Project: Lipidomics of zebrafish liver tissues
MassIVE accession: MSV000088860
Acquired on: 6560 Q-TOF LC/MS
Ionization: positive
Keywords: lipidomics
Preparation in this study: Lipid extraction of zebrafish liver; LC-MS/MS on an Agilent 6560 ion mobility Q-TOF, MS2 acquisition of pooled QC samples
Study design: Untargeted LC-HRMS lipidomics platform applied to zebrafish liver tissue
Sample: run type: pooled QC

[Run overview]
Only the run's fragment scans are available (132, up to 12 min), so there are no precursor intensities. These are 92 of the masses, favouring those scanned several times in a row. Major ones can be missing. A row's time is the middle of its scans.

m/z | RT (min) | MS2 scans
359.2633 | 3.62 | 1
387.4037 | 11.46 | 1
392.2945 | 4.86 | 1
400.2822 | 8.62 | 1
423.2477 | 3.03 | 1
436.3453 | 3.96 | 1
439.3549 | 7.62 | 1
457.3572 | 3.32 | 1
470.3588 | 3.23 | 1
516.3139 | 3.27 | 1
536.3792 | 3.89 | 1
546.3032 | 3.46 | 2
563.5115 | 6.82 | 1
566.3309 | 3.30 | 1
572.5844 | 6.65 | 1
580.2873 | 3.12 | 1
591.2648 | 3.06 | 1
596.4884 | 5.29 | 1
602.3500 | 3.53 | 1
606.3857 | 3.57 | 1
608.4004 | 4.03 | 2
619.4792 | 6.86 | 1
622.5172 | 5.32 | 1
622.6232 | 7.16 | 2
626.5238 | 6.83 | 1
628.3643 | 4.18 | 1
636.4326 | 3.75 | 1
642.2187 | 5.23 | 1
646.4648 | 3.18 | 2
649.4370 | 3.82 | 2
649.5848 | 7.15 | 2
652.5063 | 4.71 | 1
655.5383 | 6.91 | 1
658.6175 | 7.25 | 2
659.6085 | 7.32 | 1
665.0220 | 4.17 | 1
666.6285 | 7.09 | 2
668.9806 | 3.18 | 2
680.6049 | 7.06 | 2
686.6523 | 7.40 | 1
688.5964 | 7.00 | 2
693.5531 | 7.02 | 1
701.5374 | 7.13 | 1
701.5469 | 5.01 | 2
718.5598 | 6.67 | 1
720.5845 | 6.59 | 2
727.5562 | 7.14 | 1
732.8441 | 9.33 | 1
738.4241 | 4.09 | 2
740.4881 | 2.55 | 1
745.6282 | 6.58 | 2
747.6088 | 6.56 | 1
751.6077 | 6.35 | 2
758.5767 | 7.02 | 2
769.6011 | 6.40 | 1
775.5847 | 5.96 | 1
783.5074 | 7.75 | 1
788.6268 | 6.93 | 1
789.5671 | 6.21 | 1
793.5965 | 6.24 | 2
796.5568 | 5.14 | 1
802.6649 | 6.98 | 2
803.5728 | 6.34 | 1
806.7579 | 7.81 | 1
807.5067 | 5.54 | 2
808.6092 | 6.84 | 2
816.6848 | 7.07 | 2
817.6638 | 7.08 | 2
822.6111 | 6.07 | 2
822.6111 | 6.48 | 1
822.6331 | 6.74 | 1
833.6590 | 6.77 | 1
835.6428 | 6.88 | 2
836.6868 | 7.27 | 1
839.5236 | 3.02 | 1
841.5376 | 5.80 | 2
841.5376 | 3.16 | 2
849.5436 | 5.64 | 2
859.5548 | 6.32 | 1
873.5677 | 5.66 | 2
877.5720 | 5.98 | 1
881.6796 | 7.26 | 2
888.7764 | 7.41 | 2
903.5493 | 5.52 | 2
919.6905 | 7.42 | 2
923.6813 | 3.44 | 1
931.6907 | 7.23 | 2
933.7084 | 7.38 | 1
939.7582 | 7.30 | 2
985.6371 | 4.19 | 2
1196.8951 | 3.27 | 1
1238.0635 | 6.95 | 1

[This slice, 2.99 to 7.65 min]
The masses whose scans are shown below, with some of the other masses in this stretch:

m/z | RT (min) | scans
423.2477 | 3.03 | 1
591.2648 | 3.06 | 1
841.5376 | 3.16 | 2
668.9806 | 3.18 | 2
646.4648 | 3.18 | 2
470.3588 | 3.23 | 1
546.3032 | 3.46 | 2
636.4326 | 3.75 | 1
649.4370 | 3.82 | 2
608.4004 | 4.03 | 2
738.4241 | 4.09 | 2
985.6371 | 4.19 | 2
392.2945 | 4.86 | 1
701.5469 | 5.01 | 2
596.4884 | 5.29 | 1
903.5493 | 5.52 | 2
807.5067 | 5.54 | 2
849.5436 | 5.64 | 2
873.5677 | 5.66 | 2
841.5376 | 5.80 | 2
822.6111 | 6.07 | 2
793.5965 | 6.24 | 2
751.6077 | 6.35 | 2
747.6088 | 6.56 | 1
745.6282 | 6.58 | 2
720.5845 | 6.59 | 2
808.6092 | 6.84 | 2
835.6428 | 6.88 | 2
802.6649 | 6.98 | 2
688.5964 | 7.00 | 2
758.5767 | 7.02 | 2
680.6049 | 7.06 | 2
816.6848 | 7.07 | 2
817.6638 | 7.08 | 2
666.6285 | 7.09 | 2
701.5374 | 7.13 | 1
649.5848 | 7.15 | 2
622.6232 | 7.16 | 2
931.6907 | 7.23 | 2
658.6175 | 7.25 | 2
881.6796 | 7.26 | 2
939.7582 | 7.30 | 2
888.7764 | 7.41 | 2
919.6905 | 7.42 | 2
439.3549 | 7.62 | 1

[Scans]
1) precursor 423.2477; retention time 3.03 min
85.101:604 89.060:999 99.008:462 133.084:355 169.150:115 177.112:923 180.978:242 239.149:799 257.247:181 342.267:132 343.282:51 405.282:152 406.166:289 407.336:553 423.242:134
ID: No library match. No confident formula. Small ions: 99.008 C4H3O3+, 89.060 C4H9O2+, 85.101 C6H13+.

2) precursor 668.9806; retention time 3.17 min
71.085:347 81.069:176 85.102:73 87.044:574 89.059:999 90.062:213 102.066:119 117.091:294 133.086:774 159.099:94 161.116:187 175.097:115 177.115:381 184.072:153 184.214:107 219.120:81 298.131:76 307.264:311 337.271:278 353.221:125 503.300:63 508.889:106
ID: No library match. No confident formula. Small ions: 89.059 C4H9O2+, 87.044 C4H7O2+, 85.102 C6H13+, 81.069 C6H9+, 71.085 C5H11+.

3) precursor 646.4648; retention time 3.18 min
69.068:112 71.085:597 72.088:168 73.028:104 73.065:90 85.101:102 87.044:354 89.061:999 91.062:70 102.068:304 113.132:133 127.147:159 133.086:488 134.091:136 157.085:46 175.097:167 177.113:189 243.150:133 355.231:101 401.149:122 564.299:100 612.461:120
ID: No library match. No confident formula. Small ions: 127.147 C9H19+, 113.132 C8H17+, 89.061 C4H9O2+, 87.044 C4H7O2+, 85.101 C6H13+, 73.028 C3H5O2+, 71.085 C5H11+.

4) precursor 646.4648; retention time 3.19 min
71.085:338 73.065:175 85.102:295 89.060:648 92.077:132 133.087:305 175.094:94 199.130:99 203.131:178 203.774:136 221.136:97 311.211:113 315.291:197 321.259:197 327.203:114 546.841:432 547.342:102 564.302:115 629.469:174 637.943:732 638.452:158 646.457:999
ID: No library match. No confident formula. Small ions: 89.060 C4H9O2+, 85.102 C6H13+, 73.065 C4H9O+, 71.085 C5H11+.

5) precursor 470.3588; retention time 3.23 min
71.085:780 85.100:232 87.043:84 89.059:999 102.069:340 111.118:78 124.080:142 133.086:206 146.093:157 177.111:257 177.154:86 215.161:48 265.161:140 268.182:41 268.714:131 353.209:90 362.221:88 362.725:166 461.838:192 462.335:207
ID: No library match. No confident formula. Small ions: 89.059 C4H9O2+, 87.043 C4H7O2+, 71.085 C5H11+.

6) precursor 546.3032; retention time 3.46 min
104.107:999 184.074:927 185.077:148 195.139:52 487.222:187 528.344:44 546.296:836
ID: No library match. No confident formula. Neutral losses: C3H9N to 487.222. Small ions: 104.107 C5H14NO+.

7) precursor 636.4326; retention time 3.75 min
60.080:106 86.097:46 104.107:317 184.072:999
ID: Likely the lipid PC 24:1;O (C32H62NO9P, [M+H]+).
Assigned peaks: 184.072 C5H15NO4P+; 104.107 C5H14NO+; 86.097 C5H12N+; 60.080 C3H10N+

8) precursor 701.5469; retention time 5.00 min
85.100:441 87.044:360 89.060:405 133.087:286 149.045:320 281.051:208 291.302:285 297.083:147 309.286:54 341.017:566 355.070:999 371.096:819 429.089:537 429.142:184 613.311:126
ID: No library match. No confident formula. Small ions: 133.087 C6H13O3+, 89.060 C4H9O2+, 87.044 C4H7O2+.

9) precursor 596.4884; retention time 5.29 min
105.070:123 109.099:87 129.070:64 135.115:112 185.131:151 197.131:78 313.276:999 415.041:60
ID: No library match. No confident formula. Small ions: 129.070 C10H9+, 105.070 C8H9+.

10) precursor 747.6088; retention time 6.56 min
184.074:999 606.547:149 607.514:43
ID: Ion C41H84N2O7P+, likely [M+H]+ of C41H83N2O7P; structure open.
Assigned peaks: 607.514 C33H72N2O5P+ loss of C8H12O2; 606.547 C38H72NO4+; 184.074 C5H15NO4P+

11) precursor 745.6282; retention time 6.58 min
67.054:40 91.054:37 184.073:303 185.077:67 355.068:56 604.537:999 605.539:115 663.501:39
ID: Composition C42H86N2O6P+; not identified further.

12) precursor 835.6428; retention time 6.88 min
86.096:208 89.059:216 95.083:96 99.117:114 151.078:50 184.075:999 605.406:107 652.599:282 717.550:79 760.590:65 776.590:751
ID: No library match. No confident formula. Small ions: 99.117 C7H15+, 89.059 C4H9O2+, 86.096 C5H12N+.

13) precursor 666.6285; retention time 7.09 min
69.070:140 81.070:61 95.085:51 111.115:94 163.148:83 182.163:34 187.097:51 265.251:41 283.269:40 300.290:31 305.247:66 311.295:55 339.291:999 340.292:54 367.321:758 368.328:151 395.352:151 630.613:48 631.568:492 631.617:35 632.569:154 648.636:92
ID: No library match. No confident formula. Small ions: 163.148 C12H19+, 95.085 C7H11+, 81.070 C6H9+, 69.070 C5H9+.

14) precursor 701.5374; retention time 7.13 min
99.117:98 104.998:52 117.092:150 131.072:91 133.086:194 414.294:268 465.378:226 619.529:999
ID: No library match. No confident formula. Small ions: 117.092 C6H13O2+, 99.117 C7H15+.

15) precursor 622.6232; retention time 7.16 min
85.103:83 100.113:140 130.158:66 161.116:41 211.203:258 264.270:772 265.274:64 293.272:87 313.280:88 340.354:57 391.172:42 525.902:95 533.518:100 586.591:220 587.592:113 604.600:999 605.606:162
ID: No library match. No confident formula. Small ions: 130.158 C8H20N+, 100.113 C6H14N+.

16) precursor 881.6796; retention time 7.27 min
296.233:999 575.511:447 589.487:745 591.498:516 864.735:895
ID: Ion formula probably C50H94N2O8P+.
Assigned peaks: 296.233 C14H35NO3P+

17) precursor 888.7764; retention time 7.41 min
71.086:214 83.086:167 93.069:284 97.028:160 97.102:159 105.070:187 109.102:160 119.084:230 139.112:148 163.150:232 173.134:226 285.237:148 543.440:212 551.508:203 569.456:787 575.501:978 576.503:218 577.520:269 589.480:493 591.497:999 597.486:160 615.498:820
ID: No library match. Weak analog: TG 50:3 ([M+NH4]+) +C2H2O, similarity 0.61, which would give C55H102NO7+. No confident formula. Small ions: 109.102 C8H13+, 105.070 C8H9+, 97.102 C7H13+, 93.069 C7H9+, 83.086 C6H11+, 71.086 C5H11+.

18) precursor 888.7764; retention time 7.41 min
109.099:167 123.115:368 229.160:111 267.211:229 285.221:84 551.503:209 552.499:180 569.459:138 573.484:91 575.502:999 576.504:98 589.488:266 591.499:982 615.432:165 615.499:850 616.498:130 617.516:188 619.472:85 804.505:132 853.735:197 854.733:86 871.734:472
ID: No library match. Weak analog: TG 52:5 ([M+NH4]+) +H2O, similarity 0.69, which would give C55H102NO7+. No confident formula. Neutral losses: H2O + NH3 to 853.735.

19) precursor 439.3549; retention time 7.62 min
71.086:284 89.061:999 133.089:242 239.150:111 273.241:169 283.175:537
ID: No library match. No confident formula. Small ions: 89.061 C4H9O2+, 71.086 C5H11+.

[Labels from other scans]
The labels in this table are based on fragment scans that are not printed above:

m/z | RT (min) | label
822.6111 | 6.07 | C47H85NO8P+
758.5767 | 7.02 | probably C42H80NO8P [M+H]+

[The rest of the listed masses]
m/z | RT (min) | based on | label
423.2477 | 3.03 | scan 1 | unlabelled
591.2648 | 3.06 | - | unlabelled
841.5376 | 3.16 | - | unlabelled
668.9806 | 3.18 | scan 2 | unlabelled
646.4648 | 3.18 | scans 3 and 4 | unlabelled
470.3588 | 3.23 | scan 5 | unlabelled
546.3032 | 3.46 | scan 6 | unlabelled
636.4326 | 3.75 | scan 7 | likely PC 24:1;O, C32H62NO9P [M+H]+
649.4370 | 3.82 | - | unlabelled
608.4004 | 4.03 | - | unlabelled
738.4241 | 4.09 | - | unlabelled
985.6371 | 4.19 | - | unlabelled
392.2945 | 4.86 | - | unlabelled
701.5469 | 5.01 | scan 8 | unlabelled
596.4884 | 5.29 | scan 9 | unlabelled
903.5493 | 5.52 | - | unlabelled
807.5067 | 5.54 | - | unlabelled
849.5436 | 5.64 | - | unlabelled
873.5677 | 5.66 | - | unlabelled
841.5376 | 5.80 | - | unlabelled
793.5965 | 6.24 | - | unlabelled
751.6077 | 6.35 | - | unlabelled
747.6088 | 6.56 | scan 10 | probably C41H83N2O7P [M+H]+
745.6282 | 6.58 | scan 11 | probably C42H86N2O6P+
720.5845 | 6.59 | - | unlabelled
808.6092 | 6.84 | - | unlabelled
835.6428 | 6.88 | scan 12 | unlabelled
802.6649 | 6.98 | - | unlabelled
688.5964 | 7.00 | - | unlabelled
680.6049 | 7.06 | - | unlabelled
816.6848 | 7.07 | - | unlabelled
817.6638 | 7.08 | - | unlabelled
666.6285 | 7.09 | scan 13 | unlabelled
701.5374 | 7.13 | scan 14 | unlabelled
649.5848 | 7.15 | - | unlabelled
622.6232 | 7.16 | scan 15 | unlabelled
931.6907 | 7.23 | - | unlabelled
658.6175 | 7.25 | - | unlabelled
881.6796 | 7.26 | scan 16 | tentatively C50H94N2O8P+
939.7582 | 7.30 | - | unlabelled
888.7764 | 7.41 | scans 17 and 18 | unlabelled
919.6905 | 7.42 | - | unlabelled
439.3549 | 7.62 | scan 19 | unlabelled